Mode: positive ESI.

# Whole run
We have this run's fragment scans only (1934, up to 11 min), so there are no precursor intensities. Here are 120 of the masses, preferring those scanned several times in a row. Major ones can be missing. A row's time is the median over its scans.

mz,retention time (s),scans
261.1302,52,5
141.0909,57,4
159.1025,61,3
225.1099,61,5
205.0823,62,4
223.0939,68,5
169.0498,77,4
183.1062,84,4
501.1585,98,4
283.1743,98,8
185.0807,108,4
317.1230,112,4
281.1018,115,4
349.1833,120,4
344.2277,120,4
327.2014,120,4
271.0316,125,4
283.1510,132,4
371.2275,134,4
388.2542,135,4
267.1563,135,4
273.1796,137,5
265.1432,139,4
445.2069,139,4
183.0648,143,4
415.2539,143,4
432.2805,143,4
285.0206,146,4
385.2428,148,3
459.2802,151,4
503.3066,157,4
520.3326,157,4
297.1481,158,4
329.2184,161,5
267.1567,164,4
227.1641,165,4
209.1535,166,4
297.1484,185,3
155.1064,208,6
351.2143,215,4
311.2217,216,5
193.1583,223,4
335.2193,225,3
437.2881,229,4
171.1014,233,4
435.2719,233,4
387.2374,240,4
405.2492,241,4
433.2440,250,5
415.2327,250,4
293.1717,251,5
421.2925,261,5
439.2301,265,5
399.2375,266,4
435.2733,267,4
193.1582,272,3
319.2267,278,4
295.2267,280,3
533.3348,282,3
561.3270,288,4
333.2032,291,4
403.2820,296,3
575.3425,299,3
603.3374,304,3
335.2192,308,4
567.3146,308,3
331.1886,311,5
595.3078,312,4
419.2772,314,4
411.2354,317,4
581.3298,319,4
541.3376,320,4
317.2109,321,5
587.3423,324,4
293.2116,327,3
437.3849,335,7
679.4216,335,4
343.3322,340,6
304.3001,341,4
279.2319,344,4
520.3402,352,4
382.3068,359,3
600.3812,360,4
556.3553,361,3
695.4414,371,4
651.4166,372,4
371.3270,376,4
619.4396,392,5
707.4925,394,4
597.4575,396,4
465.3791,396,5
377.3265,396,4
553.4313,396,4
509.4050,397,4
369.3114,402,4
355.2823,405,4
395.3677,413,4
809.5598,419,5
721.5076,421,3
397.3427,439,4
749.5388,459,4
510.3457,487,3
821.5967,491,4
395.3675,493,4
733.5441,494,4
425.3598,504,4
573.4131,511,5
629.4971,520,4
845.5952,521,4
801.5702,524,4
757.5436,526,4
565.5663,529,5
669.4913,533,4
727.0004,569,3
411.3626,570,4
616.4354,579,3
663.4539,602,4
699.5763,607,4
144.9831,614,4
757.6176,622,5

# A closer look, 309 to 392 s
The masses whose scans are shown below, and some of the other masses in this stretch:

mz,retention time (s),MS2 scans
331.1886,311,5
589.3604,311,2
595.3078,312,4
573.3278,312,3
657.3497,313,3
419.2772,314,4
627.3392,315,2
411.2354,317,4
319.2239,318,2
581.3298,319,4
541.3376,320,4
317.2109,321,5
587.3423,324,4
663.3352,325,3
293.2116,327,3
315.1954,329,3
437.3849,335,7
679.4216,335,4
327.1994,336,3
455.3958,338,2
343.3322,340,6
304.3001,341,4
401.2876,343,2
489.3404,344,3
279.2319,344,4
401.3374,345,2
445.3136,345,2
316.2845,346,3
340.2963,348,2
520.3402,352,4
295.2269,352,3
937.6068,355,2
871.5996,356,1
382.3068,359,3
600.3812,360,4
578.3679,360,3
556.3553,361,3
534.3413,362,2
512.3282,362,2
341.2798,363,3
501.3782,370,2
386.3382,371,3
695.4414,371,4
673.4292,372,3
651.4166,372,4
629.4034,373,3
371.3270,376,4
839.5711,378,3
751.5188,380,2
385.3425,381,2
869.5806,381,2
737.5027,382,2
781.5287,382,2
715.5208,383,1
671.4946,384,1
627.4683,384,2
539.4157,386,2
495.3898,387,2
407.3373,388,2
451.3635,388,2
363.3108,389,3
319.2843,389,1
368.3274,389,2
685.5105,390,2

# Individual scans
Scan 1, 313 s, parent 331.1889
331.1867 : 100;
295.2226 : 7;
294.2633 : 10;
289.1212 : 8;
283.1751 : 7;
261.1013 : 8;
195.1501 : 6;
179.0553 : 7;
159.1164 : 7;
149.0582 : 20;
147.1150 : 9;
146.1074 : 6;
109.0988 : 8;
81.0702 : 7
Ion formula probably C18H28NaO4+. A better scan would help confirm this.

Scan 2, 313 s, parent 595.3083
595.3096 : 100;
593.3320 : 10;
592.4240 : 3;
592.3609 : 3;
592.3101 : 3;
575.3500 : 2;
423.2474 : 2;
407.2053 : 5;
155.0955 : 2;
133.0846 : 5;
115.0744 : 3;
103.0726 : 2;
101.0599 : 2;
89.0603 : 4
Ion formula probably C30H44N4NaO7+. Another ion of the same compound would help confirm this.

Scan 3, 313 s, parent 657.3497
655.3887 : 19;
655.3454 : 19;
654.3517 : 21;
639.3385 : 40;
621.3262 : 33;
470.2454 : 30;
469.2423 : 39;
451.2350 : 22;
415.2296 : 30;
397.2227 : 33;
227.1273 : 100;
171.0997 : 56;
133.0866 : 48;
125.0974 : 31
Mass differences fit H2O to 639.3385, 2 H2O to 621.3262. No formula scored well. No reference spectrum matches.

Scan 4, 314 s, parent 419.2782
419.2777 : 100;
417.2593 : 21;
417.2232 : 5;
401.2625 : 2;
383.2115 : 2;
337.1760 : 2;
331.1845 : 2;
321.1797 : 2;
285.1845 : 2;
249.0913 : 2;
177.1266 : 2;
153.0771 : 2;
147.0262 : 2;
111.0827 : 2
The ion is C25H39O5+. A better scan would help confirm this.

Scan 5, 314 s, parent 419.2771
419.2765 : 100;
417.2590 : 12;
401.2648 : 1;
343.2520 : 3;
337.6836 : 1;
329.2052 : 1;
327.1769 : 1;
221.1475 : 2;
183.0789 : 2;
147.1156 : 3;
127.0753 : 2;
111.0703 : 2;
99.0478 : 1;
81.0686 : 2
Mass differences fit H2O to 401.2648. Fragments with one fitting formula: 127.0753 C7H11O2+. No formula scored well. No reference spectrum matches.

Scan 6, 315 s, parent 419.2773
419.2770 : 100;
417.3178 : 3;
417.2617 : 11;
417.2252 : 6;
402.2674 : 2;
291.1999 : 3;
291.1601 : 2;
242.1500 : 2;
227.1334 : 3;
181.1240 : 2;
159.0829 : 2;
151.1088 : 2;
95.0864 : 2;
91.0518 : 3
Ion formula probably C25H39O5+. A better scan would help confirm this.

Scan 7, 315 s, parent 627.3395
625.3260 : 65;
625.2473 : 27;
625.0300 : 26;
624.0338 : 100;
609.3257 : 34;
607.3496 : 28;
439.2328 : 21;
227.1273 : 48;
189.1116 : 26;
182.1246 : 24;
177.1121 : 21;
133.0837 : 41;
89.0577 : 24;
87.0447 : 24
Ion formula probably C33H47N4O8+. The call may need more than this one scan.

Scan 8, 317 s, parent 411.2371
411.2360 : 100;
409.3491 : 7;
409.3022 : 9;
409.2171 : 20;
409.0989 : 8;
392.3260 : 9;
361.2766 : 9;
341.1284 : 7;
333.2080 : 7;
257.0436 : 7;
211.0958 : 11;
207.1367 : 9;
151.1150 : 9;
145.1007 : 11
Ion formula probably C22H35O7+. A better scan would help confirm this.

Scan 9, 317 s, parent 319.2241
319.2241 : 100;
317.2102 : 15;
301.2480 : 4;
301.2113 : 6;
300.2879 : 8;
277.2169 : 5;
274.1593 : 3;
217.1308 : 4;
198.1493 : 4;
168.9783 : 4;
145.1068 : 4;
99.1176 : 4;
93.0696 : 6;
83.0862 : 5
The ion is C18H32NaO3+. Another ion of the same compound would help confirm this.

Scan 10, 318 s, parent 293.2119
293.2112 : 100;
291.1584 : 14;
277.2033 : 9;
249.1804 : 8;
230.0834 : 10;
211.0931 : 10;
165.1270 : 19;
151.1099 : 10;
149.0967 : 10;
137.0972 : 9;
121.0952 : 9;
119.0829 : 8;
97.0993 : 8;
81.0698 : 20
Ion formula probably C18H29O3+. A better scan would help confirm this.

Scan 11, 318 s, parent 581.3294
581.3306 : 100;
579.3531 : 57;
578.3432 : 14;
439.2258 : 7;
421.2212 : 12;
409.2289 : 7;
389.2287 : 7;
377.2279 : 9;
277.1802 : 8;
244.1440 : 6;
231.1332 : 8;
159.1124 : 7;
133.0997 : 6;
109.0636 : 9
Fragments with one fitting formula: 159.1124 C7H15N2O2+. No formula scored well. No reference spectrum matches.

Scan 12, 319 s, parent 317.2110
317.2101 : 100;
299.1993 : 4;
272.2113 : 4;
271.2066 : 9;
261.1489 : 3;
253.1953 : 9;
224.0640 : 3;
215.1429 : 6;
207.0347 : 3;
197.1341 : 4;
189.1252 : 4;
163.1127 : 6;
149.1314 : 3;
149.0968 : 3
Likely formula C20H28O3 ([M+H]+, ion C20H29O3+).

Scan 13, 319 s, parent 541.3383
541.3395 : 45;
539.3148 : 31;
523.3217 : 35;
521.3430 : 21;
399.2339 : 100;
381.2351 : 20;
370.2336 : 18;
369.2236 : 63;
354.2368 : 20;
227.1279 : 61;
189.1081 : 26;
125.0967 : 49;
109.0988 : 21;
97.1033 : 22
Ion formula probably C30H45N4O5+.

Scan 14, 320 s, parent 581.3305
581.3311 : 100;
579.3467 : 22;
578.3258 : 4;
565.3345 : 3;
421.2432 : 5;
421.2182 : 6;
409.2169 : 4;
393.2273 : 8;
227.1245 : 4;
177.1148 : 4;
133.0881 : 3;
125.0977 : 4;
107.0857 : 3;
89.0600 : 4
Ion formula probably C26H54NaO10S+. The call may need more than this one scan.

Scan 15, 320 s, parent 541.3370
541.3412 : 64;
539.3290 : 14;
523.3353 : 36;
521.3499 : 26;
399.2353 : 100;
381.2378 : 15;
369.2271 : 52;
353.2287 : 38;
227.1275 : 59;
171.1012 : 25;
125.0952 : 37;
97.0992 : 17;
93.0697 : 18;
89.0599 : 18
Fragments with one fitting formula: 171.1012 C9H15O3+, 93.0697 C7H9+, 89.0599 C4H9O2+. No formula scored well. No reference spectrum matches.

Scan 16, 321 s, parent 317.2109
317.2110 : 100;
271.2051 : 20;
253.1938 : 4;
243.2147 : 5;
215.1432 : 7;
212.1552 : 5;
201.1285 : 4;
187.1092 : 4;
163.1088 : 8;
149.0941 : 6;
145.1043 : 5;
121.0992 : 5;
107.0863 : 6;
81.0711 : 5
The ion is C20H29O3+.

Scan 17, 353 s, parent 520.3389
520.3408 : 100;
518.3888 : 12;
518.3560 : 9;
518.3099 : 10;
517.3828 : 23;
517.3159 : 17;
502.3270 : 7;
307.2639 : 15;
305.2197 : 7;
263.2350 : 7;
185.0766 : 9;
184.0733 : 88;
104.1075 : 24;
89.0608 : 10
LPC 18:2, C26H50NO7P, [M+H]+; lysophosphatidylcholine by its class-specific fragments. The chain is known only by its carbons and double bonds.
Annotated peaks: m/z 104.1075 C5H14NO+; m/z 184.0733 C5H15NO4P+; m/z 502.3270 C26H49NO6P+; m/z 520.3408 precursor

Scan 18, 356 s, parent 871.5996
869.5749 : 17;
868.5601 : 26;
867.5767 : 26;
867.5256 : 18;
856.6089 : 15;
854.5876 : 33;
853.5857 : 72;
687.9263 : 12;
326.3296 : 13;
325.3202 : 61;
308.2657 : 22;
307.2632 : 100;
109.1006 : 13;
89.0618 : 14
Mass differences fit H2O to 853.5857. Fragments with one fitting formula: 109.1006 C8H13+. No formula scored well. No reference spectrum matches.

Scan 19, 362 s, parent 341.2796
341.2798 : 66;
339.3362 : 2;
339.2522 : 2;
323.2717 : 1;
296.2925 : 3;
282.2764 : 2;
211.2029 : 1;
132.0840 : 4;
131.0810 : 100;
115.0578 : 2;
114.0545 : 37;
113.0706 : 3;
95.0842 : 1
Likely formula C19H36N2O3 ([M+H]+, ion C19H37N2O3+). Confidence 0.93.
Candidates for C19H36N2O3 [M+H]+, with the chance of each: CCCCCCCCCCCCCC(=O)NCCN1CCOC1=O (in silico): 0.16; something else: 0.84
Annotated peaks: m/z 114.0545 C5H8NO2+; m/z 131.0810 C5H11N2O2+; m/z 341.2798 precursor

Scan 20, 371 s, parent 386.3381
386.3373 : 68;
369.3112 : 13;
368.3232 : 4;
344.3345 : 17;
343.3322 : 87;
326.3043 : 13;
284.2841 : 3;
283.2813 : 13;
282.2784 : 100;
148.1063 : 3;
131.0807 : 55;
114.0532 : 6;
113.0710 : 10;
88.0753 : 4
Likely formula C21H43N3O3 ([M+H]+, ion C21H44N3O3+). Confidence 0.98.
Candidates for C21H43N3O3 [M+H]+, with the chance of each: CCCCCCCCCCCCCCCC(=O)NCCN(CCO)C(N)=O (in silico): 0.21; something else: 0.79
Annotated peaks: m/z 88.0753 C4H10NO+; m/z 113.0710 C5H9N2O+; m/z 131.0807 C5H11N2O2+; m/z 282.2784 C18H36NO+; m/z 326.3043 C20H40NO2+; m/z 369.3112 C21H41N2O3+; m/z 386.3373 precursor

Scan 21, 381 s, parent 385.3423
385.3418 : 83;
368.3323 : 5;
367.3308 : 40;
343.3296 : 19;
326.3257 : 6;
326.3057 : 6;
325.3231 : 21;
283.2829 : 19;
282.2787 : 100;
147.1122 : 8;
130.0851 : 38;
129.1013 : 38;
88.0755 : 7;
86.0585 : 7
Likely formula C22H44N2O3 ([M+H]+, ion C22H45N2O3+). Confidence 0.99. Likely class: Carboxylic acids and derivatives.
Candidates for C22H44N2O3 [M+H]+, with the chance of each: CCCCCCCCCCCCCCCC(=O)NCCN(CCO)C(C)=O (in silico): 0.16; something else: 0.84
Annotated peaks: m/z 88.0755 C4H10NO+; m/z 129.1013 C6H13N2O+; m/z 130.0851 C6H12NO2+; m/z 147.1122 C6H15N2O2+; m/z 282.2787 C18H36NO+; m/z 367.3308 C22H43N2O2+; m/z 385.3418 precursor

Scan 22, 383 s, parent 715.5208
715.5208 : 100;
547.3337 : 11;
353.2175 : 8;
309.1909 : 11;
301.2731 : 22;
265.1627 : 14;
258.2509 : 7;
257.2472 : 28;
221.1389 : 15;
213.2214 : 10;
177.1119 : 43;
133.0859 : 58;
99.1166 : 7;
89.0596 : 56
Likely formula C36H74O13 ([M+H]+, ion C36H75O13+). Confidence 0.96.
Annotated peaks: m/z 89.0596 C4H9O2+; m/z 99.1166 C7H15+; m/z 133.0859 C6H13O3+; m/z 177.1119 C8H17O4+; m/z 213.2214 C14H29O+; m/z 257.2472 C16H33O2+; m/z 301.2731 C18H37O3+; m/z 309.1909 C14H29O7+; m/z 715.5208 precursor

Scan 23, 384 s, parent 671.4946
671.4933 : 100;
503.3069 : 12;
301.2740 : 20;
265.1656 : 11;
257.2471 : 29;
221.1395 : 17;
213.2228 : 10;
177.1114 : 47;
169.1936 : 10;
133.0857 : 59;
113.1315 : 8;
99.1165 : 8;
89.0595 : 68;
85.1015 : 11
Likely formula C34H70O12 ([M+H]+, ion C34H71O12+). Confidence 0.96.
Candidates for C34H70O12 [M+H]+, with the chance of each: CCCCCCCCCCCCOCCOCCOCCOCCOCCOCCOCCOCCOCCOCCOCCO: 0.45; something else: 0.55
Annotated peaks: m/z 85.1015 C6H13+; m/z 89.0595 C4H9O2+; m/z 99.1165 C7H15+; m/z 113.1315 C8H17+; m/z 133.0857 C6H13O3+; m/z 177.1114 C8H17O4+; m/z 257.2471 C16H33O2+; m/z 671.4933 precursor

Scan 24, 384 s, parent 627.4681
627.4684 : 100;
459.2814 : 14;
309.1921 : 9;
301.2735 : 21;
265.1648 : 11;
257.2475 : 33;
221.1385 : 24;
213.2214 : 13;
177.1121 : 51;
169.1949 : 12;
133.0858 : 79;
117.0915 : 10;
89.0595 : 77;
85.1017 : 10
Likely formula C32H66O11 ([M+H]+, ion C32H67O11+). Confidence 0.98. Likely class: Organooxygen compounds.
Candidates for C32H66O11 [M+H]+, with the chance of each: CCCCCCCCCCCCOCCOCCOCCOCCOCCOCCOCCOCCOCCOCCO: 0.46; something else: 0.54
Annotated peaks: m/z 85.1017 C6H13+; m/z 89.0595 C4H9O2+; m/z 117.0915 C6H13O2+; m/z 133.0858 C6H13O3+; m/z 169.1949 C12H25+; m/z 177.1121 C8H17O4+; m/z 213.2214 C14H29O+; m/z 221.1385 C10H21O5+; m/z 257.2475 C16H33O2+; m/z 265.1648 C12H25O6+; m/z 301.2735 C18H37O3+; m/z 627.4684 precursor

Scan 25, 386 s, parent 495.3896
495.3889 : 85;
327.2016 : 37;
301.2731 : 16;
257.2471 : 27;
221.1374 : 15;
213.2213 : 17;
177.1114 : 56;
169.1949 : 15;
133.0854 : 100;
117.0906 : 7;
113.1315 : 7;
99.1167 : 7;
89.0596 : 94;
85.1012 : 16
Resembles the [M+H]+ spectrum of Laureth-5 (CCCCCCCCCCCCOCCOCCOCCOCCOCCO, m/z 407.3367); the precursor differs by +C4H8O2. (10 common, 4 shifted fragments) Ion C26H55O8+, neutral C26H54O8. The formula is firmer than the structure.
Annotated peaks: m/z 85.1012 C6H13+; m/z 89.0596 C4H9O2+; m/z 99.1167 C7H15+; m/z 113.1315 C8H17+; m/z 117.0906 C6H13O2+; m/z 133.0854 C6H13O3+; m/z 169.1949 C12H25+; m/z 177.1114 C8H17O4+; m/z 221.1374 C10H21O5+; m/z 257.2471 C16H33O2+; m/z 495.3889 precursor

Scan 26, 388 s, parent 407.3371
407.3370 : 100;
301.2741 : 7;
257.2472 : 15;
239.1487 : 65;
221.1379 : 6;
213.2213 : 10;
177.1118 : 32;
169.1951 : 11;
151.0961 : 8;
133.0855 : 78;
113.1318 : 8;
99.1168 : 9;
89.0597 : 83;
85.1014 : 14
Putatively Laureth-5 (C22H46O6, [M+H]+): CCCCCCCCCCCCOCCOCCOCCOCCOCCO Branching and double-bond position are not determined by this spectrum.
Annotated peaks: m/z 85.1014 C6H13+; m/z 99.1168 C7H15+; m/z 113.1318 C8H17+; m/z 151.0961 C6H15O4+; m/z 169.1951 C12H25+; m/z 239.1487 C10H23O6+; m/z 407.3370 precursor

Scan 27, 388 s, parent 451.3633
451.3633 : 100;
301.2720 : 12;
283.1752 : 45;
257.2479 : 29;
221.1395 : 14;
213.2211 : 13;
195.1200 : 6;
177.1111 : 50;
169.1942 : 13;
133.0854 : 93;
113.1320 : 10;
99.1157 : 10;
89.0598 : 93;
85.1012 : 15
Likely formula C24H50O7 ([M+H]+, ion C24H51O7+). Confidence 0.99. Likely class: Organooxygen compounds.
Candidates for C24H50O7 [M+H]+, with the chance of each: Hexaethylene glycol monododecyl ether, CCCCCCCCCCCCOCCOCCOCCOCCOCCOCCO: 0.46; something else: 0.54
Annotated peaks: m/z 85.1012 C6H13+; m/z 99.1157 C7H15+; m/z 113.1320 C8H17+; m/z 169.1942 C12H25+; m/z 213.2211 C14H29O+; m/z 283.1752 C12H27O7+; m/z 301.2720 C18H37O3+; m/z 451.3633 precursor

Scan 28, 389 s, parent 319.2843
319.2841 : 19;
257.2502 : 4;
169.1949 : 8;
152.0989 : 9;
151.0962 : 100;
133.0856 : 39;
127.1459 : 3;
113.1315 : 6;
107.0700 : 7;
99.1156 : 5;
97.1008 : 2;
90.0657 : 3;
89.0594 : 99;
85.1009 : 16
C18H38O4, seen as [M+H]+. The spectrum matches Triethylene Glycol Monododecyl Ether, CCCCCCCCCCCCOCCOCCOCCO (MSI level 2). Branching and double-bond position are not determined by this spectrum.
Annotated peaks: m/z 85.1009 C6H13+; m/z 97.1008 C7H13+; m/z 107.0700 C4H11O3+; m/z 113.1315 C8H17+; m/z 151.0962 C6H15O4+; m/z 319.2841 precursor

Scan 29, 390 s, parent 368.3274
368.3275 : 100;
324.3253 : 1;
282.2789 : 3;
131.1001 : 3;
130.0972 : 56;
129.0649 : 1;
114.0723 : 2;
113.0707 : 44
Likely formula C21H41N3O2 ([M+H]+, ion C21H42N3O2+). Confidence 0.94.
Candidates for C21H41N3O2 [M+H]+, with the chance of each: CCCCCCCCCCCCCCCC(=O)NCCN1CCNC1=O (in silico): 0.24; something else: 0.76
Annotated peaks: m/z 113.0707 C5H9N2O+; m/z 130.0972 C5H12N3O+; m/z 282.2789 C18H36NO+; m/z 368.3275 precursor

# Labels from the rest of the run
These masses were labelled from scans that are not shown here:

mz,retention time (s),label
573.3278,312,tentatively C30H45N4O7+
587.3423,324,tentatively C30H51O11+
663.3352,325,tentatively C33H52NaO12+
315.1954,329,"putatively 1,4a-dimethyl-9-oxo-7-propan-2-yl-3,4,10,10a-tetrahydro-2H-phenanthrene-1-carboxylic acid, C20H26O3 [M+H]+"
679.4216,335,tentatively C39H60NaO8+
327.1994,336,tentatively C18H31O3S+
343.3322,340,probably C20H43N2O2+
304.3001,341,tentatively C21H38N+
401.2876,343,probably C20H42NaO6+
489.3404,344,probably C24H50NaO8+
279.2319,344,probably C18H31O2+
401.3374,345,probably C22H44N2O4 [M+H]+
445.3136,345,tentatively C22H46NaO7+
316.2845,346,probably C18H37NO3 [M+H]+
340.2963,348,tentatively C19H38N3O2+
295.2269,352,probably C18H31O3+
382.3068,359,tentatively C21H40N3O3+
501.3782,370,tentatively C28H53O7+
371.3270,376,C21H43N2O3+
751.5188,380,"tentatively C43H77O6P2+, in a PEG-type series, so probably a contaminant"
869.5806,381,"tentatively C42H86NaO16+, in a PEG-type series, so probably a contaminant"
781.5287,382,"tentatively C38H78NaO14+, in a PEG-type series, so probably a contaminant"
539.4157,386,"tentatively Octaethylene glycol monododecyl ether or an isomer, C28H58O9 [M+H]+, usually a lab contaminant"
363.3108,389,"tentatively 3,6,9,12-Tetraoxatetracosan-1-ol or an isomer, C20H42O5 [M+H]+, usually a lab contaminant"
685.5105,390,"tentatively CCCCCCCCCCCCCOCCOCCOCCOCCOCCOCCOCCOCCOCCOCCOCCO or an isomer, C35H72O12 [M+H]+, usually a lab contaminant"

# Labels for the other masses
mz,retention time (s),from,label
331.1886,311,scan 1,tentatively C18H28NaO4+
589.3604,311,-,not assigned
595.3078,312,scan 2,tentatively C30H44N4NaO7+
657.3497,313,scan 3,not assigned
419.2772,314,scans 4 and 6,probably C25H39O5+
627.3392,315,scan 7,tentatively C33H47N4O8+
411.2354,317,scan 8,tentatively C22H35O7+
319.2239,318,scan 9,probably C18H32NaO3+
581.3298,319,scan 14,tentatively C26H54NaO10S+
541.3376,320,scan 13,tentatively C30H45N4O5+
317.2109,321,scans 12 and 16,probably C20H28O3 [M+H]+
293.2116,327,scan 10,tentatively C18H29O3+
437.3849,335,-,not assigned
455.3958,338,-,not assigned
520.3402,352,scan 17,"LPC 18:2, C26H50NO7P [M+H]+"
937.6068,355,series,"likely a PEG-type polymer or detergent, in a series with steps of C2H4O"
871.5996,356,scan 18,not assigned
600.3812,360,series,"likely a PEG-type polymer or detergent, in a series with steps of C2H4O"
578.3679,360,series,"likely a PEG-type polymer or detergent, in a series with steps of C2H4O"
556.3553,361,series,"likely a PEG-type polymer or detergent, in a series with steps of C2H4O"
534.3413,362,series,"likely a PEG-type polymer or detergent, in a series with steps of C2H4O"
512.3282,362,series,"likely a PEG-type polymer or detergent, in a series with steps of C2H4O"
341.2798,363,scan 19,probably C19H36N2O3 [M+H]+
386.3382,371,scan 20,probably C21H43N3O3 [M+H]+
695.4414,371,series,"likely a PEG-type polymer or detergent, in a series with steps of C2H4O"
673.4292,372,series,"likely a PEG-type polymer or detergent, in a series with steps of C2H4O"
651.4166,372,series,"likely a PEG-type polymer or detergent, in a series with steps of C2H4O"
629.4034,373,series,"likely a PEG-type polymer or detergent, in a series with steps of C2H4O"
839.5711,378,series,"likely a PEG-type polymer or detergent, in a series with steps of C2H4O"
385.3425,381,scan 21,probably C22H44N2O3 [M+H]+
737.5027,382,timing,"probably [M+Na]+ of the molecule that gives 715.5208 (C36H74O13), in a PEG-type series, so probably a contaminant"
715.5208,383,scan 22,"probably C36H74O13 [M+H]+, in a PEG-type series, so probably a contaminant"
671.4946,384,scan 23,"probably C34H70O12 [M+H]+, in a PEG-type series, so probably a contaminant"
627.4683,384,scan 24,"probably C32H66O11 [M+H]+, in a PEG-type series, so probably a contaminant"
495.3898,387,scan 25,"probably C26H54O8 [M+H]+, in a PEG-type series, so probably a contaminant"
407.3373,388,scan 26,"putatively Laureth-5 or an isomer, C22H46O6 [M+H]+, usually a lab contaminant"
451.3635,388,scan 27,"probably C24H50O7 [M+H]+, in a PEG-type series, so probably a contaminant"
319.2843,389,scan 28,"putatively Triethylene Glycol Monododecyl Ether or an isomer, C18H38O4 [M+H]+, usually a lab contaminant"
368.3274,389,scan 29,probably C21H41N3O2 [M+H]+

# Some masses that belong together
- At 383 s, 2 masses probably come from one molecule, C36H74O13, in a PEG-type series, so probably a contaminant: 715.5208 [M+H]+ and 737.5027 [M+Na]+.